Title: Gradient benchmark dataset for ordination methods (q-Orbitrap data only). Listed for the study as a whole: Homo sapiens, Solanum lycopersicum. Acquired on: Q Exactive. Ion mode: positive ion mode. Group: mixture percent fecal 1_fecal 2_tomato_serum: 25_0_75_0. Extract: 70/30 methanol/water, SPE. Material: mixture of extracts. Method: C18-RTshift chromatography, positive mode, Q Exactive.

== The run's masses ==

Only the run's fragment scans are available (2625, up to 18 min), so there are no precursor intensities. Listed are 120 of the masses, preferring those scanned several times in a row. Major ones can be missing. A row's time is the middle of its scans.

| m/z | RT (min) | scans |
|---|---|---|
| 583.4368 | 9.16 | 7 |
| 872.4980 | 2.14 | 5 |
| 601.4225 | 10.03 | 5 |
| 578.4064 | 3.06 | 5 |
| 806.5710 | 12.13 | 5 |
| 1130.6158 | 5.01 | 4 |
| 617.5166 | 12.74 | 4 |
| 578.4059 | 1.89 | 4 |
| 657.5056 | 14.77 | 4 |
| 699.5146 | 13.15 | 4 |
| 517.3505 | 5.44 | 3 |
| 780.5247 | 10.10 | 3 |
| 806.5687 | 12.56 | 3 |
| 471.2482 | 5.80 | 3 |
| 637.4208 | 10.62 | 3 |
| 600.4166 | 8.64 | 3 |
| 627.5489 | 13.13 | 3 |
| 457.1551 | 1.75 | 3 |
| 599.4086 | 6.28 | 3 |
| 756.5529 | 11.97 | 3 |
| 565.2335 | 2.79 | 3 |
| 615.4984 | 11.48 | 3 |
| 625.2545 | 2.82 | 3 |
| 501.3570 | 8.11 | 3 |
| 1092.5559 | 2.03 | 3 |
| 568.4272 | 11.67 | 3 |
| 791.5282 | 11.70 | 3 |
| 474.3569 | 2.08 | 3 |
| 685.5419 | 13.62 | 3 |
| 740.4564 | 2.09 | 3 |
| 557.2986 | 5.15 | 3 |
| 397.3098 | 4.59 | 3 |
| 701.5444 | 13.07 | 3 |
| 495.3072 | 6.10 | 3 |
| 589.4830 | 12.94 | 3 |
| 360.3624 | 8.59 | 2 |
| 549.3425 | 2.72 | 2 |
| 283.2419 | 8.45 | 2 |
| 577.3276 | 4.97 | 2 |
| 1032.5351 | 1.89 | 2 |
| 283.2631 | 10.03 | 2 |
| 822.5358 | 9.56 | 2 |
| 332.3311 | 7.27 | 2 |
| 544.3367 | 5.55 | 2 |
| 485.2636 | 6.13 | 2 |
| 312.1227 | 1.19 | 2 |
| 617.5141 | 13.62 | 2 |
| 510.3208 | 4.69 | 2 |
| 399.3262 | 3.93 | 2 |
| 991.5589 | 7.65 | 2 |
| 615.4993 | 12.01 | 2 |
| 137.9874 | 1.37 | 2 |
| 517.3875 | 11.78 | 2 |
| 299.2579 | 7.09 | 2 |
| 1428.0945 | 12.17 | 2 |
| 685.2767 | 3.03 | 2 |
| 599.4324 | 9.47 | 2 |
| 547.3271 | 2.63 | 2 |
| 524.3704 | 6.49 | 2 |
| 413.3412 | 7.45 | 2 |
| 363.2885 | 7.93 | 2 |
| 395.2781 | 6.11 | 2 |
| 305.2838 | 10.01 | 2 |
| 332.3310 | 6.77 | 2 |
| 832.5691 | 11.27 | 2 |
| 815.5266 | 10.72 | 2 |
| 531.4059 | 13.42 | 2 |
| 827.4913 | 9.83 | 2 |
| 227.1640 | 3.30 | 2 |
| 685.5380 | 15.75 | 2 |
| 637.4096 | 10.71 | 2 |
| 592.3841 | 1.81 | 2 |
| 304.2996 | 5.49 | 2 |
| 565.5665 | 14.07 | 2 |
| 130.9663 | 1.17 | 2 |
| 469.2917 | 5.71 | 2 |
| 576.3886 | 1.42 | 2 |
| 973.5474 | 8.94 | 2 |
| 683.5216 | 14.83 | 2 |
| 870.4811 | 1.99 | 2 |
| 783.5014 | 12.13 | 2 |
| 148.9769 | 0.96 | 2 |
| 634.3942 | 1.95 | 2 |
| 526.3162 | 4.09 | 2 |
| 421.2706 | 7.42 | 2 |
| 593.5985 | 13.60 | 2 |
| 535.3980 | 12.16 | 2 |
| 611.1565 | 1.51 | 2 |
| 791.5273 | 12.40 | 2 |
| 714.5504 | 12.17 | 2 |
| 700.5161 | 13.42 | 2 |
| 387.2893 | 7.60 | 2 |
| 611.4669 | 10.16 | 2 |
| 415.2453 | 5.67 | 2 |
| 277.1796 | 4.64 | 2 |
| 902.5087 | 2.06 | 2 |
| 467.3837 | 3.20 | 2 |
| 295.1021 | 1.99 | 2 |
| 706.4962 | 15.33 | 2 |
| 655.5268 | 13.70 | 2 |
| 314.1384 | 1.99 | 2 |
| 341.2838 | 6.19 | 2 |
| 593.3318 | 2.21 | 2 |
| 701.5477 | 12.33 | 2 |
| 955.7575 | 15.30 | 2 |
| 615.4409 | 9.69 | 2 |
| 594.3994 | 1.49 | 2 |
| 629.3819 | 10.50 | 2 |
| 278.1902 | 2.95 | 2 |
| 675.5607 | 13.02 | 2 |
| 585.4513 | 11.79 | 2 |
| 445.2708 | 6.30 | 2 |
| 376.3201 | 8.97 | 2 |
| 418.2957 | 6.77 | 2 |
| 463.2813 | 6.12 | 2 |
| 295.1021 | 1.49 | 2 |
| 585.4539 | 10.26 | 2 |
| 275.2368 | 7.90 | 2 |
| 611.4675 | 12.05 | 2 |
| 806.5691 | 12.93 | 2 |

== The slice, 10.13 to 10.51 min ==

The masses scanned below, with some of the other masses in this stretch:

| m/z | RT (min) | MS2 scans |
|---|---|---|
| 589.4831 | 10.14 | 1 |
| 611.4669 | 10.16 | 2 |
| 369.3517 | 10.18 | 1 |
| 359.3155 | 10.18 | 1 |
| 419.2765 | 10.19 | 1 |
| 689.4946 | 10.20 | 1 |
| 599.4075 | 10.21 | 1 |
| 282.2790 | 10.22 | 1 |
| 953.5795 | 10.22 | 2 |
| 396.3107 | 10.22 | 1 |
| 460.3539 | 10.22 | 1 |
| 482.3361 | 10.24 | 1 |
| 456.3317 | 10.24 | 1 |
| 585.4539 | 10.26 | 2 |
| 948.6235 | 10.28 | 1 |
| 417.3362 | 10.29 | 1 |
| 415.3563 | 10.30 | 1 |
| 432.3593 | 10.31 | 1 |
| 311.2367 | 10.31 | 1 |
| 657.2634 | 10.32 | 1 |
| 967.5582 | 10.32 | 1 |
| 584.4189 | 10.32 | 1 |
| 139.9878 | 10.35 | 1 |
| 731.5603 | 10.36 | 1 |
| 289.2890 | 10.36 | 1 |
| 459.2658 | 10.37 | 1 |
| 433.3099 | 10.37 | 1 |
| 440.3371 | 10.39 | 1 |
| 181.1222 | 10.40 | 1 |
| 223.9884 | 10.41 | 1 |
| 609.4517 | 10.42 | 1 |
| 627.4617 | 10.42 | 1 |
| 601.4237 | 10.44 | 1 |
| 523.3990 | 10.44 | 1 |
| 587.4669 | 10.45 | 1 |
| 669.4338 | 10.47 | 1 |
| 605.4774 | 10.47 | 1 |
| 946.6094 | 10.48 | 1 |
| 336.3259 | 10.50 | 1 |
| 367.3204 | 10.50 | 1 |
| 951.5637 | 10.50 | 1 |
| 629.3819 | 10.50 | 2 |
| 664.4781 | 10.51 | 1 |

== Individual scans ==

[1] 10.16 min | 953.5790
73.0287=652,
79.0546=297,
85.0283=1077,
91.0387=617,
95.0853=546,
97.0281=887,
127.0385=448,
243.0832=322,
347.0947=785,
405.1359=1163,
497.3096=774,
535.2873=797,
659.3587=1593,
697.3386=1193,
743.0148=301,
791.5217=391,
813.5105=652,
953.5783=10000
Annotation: Low-mass fragments fit 127.0385 C6H7O3+, 97.0281 C5H5O2+, 95.0853 C7H11+, 91.0387 C3H7O3+, 85.0283 C4H5O2+, 79.0546 C6H7+, 73.0287 C3H5O2+.

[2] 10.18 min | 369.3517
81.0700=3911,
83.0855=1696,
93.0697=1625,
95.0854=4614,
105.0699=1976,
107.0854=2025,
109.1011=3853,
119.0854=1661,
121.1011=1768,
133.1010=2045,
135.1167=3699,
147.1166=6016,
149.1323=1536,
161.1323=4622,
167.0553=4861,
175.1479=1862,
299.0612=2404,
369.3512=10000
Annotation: The ion is C27H45+. Likely class: Steroids and steroid derivatives.
Peak assignments:
  81.0700 C6H9+
  83.0855 C6H11+
  93.0697 C7H9+
  95.0854 C7H11+
  105.0699 C8H9+
  107.0854 C8H11+
  109.1011 C8H13+
  119.0854 C9H11+
  149.1323 C11H17+
  161.1323 C12H17+
  175.1479 C13H19+
  369.3512 C27H45+ precursor
Candidates, with the chance of each:
  Cholestan-3-One, CC(C)CCCC(C)C1CCC2C3CCC4CC(=O)CCC4(C)C3CCC12C as [M+H-H2O]+: 0.14
  5-beta-cholestan-3-beta,6-beta-diol, CC(C)CCCC(C)C1CCC2C3CC(O)C4CC(O)CCC4(C)C3CCC12C as [M+H-2H2O]+: 0.05
  CC(C)CCCC(C)C1CCC2C3CCC4CC(O)CC(O)C4(C)C3CCC12C as [M+H-2H2O]+: 0.05
  5alpha-Hydroxycholesterol, CC(C)CCCC(C)C1CCC2C3CCC4(O)CC(O)CCC4(C)C3CCC12C as [M+H-2H2O]+: 0.03
  5beta-cholestane-3alpha,7alpha-diol, CC(C)CCCC(C)C1CCC2C3C(O)CC4CC(O)CCC4(C)C3CCC12C as [M+H-2H2O]+: 0.03
  other: 0.70

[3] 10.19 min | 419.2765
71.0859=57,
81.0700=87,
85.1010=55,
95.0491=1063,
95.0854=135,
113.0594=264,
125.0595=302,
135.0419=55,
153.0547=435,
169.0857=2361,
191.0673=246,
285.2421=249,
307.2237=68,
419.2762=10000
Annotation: Best ion formula, uncertain: C23H40NaO5+. This ion alone may not settle the call.
Peak assignments:
  95.0491 C6H7O+
  95.0854 C7H11+
  113.0594 C6H9O2+
  125.0595 C7H9O2+
  153.0547 C8H9O3+
  169.0857 C9H13O3+
  191.0673 C9H12NaO3+
  285.2421 C17H33O3+
  419.2762 C23H40NaO5+ precursor

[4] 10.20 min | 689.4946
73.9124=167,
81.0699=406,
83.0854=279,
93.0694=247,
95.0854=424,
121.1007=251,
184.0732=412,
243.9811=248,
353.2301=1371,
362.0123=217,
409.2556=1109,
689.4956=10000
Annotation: Low-mass fragments fit 95.0854 C7H11+, 93.0694 C7H9+, 83.0854 C6H11+, 81.0699 C6H9+.

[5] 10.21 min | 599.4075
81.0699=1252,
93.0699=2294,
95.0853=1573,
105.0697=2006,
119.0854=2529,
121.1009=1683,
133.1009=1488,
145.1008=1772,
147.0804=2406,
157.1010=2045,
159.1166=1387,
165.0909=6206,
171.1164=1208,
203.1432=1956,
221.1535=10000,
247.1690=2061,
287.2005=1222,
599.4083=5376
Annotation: Best ion formula, uncertain: C40H55O4+.
Peak assignments:
  81.0699 C6H9+
  93.0699 C7H9+
  95.0853 C7H11+
  105.0697 C8H9+
  119.0854 C9H11+
  145.1008 C11H13+
  147.0804 C10H11O+
  157.1010 C12H13+
  159.1166 C12H15+
  165.0909 C10H13O2+
  171.1164 C13H15+
  203.1432 C14H19O+
  221.1535 C14H21O2+
  247.1690 C16H23O2+
  287.2005 C19H27O2+
  599.4083 C40H55O4+ precursor

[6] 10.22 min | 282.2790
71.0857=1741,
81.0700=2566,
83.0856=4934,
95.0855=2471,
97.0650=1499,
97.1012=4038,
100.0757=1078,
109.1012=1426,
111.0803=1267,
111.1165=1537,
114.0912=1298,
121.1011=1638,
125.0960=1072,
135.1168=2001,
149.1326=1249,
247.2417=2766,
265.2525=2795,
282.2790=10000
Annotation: Tentatively the lipid FA 18:1 amide (C18H35NO, [M+H]+).
Peak assignments:
  71.0857 C5H11+
  81.0700 C6H9+
  83.0856 C6H11+
  95.0855 C7H11+
  97.0650 C6H9O+
  97.1012 C7H13+
  100.0757 C5H10NO+
  109.1012 C8H13+
  111.0803 C7H11O+
  111.1165 C8H15+
  114.0912 C6H12NO+
  125.0960 C8H13O+
  149.1326 C11H17+
  247.2417 C18H31+ (loss of H2O + NH3)
  265.2525 C18H33O+ (loss of NH3)
  282.2790 C18H36NO+ precursor

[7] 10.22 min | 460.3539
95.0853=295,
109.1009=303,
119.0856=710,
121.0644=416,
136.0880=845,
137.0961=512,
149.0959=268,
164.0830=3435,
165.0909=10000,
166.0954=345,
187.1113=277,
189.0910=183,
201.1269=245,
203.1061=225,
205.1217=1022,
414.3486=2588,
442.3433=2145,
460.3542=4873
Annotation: Losses from the precursor: H2O to 442.3433, CH2O2 to 414.3486. Formula candidates: C27H46N3O3+ 0.59; C25H51NO4P+ 0.38. If right, neutral C27H45N3O3, [M+H]+. If C27H46N3O3+: fragments: 442.3433 C27H44N3O2+, 414.3486 C26H44N3O+, 205.1217 C13H17O2+, 165.0909 C10H13O2+, 137.0961 C9H13O+, 121.0644 C8H9O+, 119.0856 C9H11+.

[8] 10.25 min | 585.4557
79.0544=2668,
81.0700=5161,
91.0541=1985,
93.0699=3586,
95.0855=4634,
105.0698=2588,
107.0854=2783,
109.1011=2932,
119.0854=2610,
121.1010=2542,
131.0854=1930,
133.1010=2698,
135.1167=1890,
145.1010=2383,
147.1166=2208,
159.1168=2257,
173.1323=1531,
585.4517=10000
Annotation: Low-mass fragments fit 173.1323 C13H17+, 159.1168 C12H15+, 145.1010 C11H13+, 131.0854 C10H11+, 119.0854 C9H11+, 109.1011 C8H13+, 107.0854 C8H11+, 105.0698 C8H9+, 95.0855 C7H11+, 93.0699 C7H9+, 91.0541 C7H7+, 81.0700 C6H9+, 79.0544 C6H7+. Formula candidates: C34H65O5S+ 0.25.

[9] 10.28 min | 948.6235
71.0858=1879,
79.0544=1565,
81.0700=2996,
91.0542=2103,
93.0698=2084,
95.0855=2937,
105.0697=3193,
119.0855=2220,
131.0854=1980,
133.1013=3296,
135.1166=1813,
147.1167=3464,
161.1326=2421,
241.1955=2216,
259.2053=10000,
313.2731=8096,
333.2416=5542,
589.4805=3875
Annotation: Low-mass fragments fit 161.1326 C12H17+, 131.0854 C10H11+, 119.0855 C9H11+, 105.0697 C8H9+, 95.0855 C7H11+, 93.0698 C7H9+, 91.0542 C7H7+, 81.0700 C6H9+, 79.0544 C6H7+, 71.0858 C5H11+.

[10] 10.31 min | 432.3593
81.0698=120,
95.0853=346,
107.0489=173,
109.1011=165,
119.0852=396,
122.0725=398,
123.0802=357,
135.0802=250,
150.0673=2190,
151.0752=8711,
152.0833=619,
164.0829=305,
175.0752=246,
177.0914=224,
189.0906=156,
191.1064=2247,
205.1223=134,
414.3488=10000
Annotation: Losses from the precursor: H2O to 414.3488. Formula candidates: C26H46N3O2+ 0.62. If right, neutral C26H45N3O2, [M+H]+. If C26H46N3O2+: assigned product ions: 414.3488 C26H44N3O+, 191.1064 C12H15O2+, 151.0752 C9H11O2+.

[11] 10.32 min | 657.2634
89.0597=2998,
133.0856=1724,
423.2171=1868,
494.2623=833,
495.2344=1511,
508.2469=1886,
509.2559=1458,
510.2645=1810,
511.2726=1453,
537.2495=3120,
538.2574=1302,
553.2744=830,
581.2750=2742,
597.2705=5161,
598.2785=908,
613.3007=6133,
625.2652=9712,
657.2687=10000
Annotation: Low-mass fragments fit 89.0597 C4H9O2+.

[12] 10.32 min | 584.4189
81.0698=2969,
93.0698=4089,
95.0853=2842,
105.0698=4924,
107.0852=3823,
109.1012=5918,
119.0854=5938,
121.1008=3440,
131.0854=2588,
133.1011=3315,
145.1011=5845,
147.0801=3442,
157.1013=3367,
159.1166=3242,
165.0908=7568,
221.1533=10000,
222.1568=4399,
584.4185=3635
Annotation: Low-mass fragments fit 159.1166 C12H15+, 157.1013 C12H13+, 145.1011 C11H13+, 131.0854 C10H11+, 119.0854 C9H11+, 109.1012 C8H13+, 107.0852 C8H11+, 105.0698 C8H9+, 95.0853 C7H11+, 93.0698 C7H9+, 81.0698 C6H9+.

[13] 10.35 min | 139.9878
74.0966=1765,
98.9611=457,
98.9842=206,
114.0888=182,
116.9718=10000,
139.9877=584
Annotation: Likely inorganic or metal-containing ion.

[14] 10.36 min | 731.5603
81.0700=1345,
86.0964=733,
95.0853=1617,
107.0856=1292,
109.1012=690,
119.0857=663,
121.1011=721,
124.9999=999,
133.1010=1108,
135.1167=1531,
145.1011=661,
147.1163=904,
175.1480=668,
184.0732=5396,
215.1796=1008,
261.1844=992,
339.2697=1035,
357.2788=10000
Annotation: Low-mass fragments fit 145.1011 C11H13+, 119.0857 C9H11+, 109.1012 C8H13+, 107.0856 C8H11+, 95.0853 C7H11+, 86.0964 C5H12N+, 81.0700 C6H9+. Formula candidates: C48H75O5+ 0.48; C40H81N2O5P2+ 0.08.

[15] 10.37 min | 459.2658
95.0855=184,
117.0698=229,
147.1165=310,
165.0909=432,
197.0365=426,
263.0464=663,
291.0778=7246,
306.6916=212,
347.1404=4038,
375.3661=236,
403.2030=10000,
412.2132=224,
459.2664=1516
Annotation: Best ion formula, uncertain: C27H40O4P+.
Peak assignments:
  197.0365 C9H10O3P+
  263.0464 C13H12O4P+
  291.0778 C15H16O4P+
  347.1404 C19H24O4P+
  403.2030 C23H32O4P+ (loss of C4H8)
  459.2664 C27H40O4P+ precursor

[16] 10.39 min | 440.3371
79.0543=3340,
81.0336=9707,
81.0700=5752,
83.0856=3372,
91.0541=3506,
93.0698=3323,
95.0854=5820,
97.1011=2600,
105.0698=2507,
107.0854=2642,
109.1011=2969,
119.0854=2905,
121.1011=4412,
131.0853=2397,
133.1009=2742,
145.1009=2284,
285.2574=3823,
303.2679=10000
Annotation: Ion C25H46NO5+, likely [M+NH4]+ of C25H42O5; structure open. Likely class: Fatty Acyls.
Peak assignments:
  79.0543 C6H7+
  81.0336 C5H5O+
  81.0700 C6H9+
  83.0856 C6H11+
  91.0541 C7H7+
  93.0698 C7H9+
  95.0854 C7H11+
  97.1011 C7H13+
  105.0698 C8H9+
  107.0854 C8H11+
  109.1011 C8H13+
  119.0854 C9H11+
  131.0853 C10H11+
  145.1009 C11H13+
  303.2679 C21H35O+

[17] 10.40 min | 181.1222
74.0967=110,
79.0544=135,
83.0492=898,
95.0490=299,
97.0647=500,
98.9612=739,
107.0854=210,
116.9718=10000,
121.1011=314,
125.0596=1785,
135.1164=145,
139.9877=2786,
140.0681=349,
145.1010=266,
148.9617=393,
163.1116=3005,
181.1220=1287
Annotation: Best ion formula, uncertain: C11H17O2+. This spectrum alone may not be enough to confirm it. Much of the strong signal is not assigned to this ion.

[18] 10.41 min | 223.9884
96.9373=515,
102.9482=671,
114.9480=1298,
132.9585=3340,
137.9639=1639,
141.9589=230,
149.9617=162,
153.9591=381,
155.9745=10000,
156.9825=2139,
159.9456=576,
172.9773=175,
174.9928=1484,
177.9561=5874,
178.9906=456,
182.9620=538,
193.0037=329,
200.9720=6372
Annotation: Likely inorganic or metal-containing ion.

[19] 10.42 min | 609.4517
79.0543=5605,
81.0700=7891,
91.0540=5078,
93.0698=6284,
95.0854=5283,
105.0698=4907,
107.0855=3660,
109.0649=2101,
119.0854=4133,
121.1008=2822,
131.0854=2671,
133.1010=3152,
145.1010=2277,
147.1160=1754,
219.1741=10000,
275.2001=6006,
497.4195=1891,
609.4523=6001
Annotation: Best ion formula, uncertain: C39H61O5+.
Peak assignments:
  79.0543 C6H7+
  81.0700 C6H9+
  91.0540 C7H7+
  93.0698 C7H9+
  95.0854 C7H11+
  105.0698 C8H9+
  107.0855 C8H11+
  109.0649 C7H9O+
  119.0854 C9H11+
  131.0854 C10H11+
  145.1010 C11H13+
  219.1741 C15H23O+
  275.2001 C18H27O2+
  609.4523 C39H61O5+ precursor

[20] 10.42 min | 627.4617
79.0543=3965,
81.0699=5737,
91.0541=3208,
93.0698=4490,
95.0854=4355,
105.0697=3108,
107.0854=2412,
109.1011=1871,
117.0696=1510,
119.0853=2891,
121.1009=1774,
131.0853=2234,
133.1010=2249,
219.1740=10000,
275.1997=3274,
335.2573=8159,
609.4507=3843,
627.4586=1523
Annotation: Best ion formula, uncertain: C39H63O6+.
Peak assignments:
  79.0543 C6H7+
  81.0699 C6H9+
  91.0541 C7H7+
  93.0698 C7H9+
  95.0854 C7H11+
  105.0697 C8H9+
  107.0854 C8H11+
  109.1011 C8H13+
  117.0696 C9H9+
  119.0853 C9H11+
  131.0853 C10H11+
  219.1740 C15H23O+
  275.1997 C18H27O2+
  335.2573 C21H35O3+
  609.4507 C39H61O5+ (loss of H2O)
  627.4586 C39H63O6+ precursor

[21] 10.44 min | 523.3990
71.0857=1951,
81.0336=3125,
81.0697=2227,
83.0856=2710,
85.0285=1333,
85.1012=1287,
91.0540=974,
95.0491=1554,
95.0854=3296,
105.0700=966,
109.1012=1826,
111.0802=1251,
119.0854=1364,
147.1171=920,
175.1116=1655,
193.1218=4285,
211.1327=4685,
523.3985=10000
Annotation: The ion is C31H55O6+.
Peak assignments:
  71.0857 C5H11+
  81.0336 C5H5O+
  81.0697 C6H9+
  83.0856 C6H11+
  85.0285 C4H5O2+
  85.1012 C6H13+
  91.0540 C7H7+
  95.0491 C6H7O+
  95.0854 C7H11+
  105.0700 C8H9+
  109.1012 C8H13+
  111.0802 C7H11O+
  119.0854 C9H11+
  175.1116 C12H15O+
  193.1218 C12H17O2+
  211.1327 C12H19O3+
  523.3985 C31H55O6+ precursor

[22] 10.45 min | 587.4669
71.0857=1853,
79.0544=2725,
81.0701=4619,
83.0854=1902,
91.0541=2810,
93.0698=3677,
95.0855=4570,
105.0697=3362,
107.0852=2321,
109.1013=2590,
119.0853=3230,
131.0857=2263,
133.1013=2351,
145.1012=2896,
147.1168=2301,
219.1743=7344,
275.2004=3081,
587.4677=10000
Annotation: Best ion formula, uncertain: C37H63O5+. This ion alone may not settle the call.
Peak assignments:
  71.0857 C5H11+
  79.0544 C6H7+
  81.0701 C6H9+
  83.0854 C6H11+
  91.0541 C7H7+
  93.0698 C7H9+
  95.0855 C7H11+
  105.0697 C8H9+
  107.0852 C8H11+
  109.1013 C8H13+
  119.0853 C9H11+
  131.0857 C10H11+
  145.1012 C11H13+
  219.1743 C15H23O+
  275.2004 C18H27O2+
  587.4677 C37H63O5+ precursor

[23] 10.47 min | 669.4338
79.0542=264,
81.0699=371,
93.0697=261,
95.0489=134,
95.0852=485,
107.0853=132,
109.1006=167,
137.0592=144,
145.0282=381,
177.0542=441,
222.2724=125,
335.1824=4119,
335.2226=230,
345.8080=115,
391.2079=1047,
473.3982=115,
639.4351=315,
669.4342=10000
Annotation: Ion C38H62NaO8+, likely [M+Na]+ of C38H62O8; structure open. This ion alone may not settle the call.
Peak assignments:
  79.0542 C6H7+
  81.0699 C6H9+
  93.0697 C7H9+
  95.0852 C7H11+
  109.1006 C8H13+
  145.0282 C9H5O2+
  177.0542 C10H9O3+
  335.1824 C17H28NaO5+
  391.2079 C20H32NaO6+
  669.4342 C38H62NaO8+ precursor

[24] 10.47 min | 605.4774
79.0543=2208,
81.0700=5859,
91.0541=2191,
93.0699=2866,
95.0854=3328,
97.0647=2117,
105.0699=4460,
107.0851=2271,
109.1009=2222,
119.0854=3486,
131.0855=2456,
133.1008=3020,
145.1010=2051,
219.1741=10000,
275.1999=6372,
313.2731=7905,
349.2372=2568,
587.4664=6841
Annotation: Best ion formula, uncertain: C37H65O6+.
Peak assignments:
  79.0543 C6H7+
  81.0700 C6H9+
  91.0541 C7H7+
  93.0699 C7H9+
  95.0854 C7H11+
  97.0647 C6H9O+
  105.0699 C8H9+
  107.0851 C8H11+
  109.1009 C8H13+
  119.0854 C9H11+
  131.0855 C10H11+
  145.1010 C11H13+
  219.1741 C15H23O+
  275.1999 C18H27O2+
  313.2731 C19H37O3+
  349.2372 C21H33O4+
  587.4664 C37H63O5+ (loss of H2O)

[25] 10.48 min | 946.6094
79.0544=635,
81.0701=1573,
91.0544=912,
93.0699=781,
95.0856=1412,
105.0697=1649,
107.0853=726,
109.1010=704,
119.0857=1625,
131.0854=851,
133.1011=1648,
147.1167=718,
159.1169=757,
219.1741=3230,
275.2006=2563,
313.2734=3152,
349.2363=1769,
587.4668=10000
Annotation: Low-mass fragments fit 159.1169 C12H15+, 131.0854 C10H11+, 119.0857 C9H11+, 109.1010 C8H13+, 107.0853 C8H11+, 105.0697 C8H9+, 95.0856 C7H11+, 93.0699 C7H9+, 91.0544 C7H7+, 81.0701 C6H9+, 79.0544 C6H7+.

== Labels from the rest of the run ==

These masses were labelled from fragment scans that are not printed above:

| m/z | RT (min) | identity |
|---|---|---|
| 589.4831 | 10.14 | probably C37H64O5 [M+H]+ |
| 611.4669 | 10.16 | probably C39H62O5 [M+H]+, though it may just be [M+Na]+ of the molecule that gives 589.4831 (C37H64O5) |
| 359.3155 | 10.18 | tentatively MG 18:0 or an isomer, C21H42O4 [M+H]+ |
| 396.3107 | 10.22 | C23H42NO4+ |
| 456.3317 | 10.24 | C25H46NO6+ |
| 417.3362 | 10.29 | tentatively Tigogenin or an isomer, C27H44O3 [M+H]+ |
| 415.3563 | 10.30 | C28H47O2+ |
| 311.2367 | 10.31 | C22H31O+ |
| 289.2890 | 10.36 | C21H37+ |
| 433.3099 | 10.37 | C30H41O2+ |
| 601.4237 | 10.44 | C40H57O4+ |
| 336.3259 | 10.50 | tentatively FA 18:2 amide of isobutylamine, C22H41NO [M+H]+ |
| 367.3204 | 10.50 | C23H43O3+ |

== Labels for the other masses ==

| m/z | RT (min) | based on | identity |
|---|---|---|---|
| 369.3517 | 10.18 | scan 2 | C27H45+ |
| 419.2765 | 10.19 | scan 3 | tentatively C23H40NaO5+ |
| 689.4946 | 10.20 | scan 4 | unassigned |
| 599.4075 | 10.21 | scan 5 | tentatively C40H55O4+ |
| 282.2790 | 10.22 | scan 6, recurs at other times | tentatively FA 18:1 amide, C18H35NO [M+H]+, usually a lab contaminant (perhaps background, or a peak's tail) |
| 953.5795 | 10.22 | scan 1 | unassigned |
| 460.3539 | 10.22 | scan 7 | unassigned |
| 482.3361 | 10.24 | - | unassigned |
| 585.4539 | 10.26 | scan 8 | unassigned |
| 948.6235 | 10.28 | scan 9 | unassigned |
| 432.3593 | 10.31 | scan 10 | unassigned |
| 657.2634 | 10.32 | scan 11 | unassigned |
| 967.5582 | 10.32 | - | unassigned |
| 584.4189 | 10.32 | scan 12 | unassigned |
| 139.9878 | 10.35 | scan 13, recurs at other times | probably an inorganic or metal-containing ion (perhaps background, or a peak's tail) |
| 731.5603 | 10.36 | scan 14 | unassigned |
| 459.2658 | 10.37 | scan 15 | tentatively C27H40O4P+ |
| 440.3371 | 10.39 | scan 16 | probably C25H42O5 [M+NH4]+ |
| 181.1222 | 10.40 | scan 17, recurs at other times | tentatively C11H17O2+ (the spectrum may be mixed) (perhaps background, or a peak's tail) |
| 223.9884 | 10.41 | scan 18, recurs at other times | probably an inorganic or metal-containing ion (perhaps background, or a peak's tail) |
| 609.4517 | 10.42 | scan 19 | tentatively C39H61O5+ |
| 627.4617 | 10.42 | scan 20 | tentatively C39H63O6+ |
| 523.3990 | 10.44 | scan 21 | C31H55O6+ |
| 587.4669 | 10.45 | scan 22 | tentatively C37H63O5+ |
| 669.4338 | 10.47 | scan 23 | probably C38H62O8 [M+Na]+ |
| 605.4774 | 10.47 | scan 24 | tentatively C37H65O6+ |
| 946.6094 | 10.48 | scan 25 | unassigned |
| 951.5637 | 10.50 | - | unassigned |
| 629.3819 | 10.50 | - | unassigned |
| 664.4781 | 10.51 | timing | probably [M+NH4]+ of the molecule that gives 669.4338 (C38H62O8) |

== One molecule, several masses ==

- At 10.47 min, 2 masses probably come from one molecule, C38H62O8: 669.4338 [M+Na]+ and 664.4781 [M+NH4]+.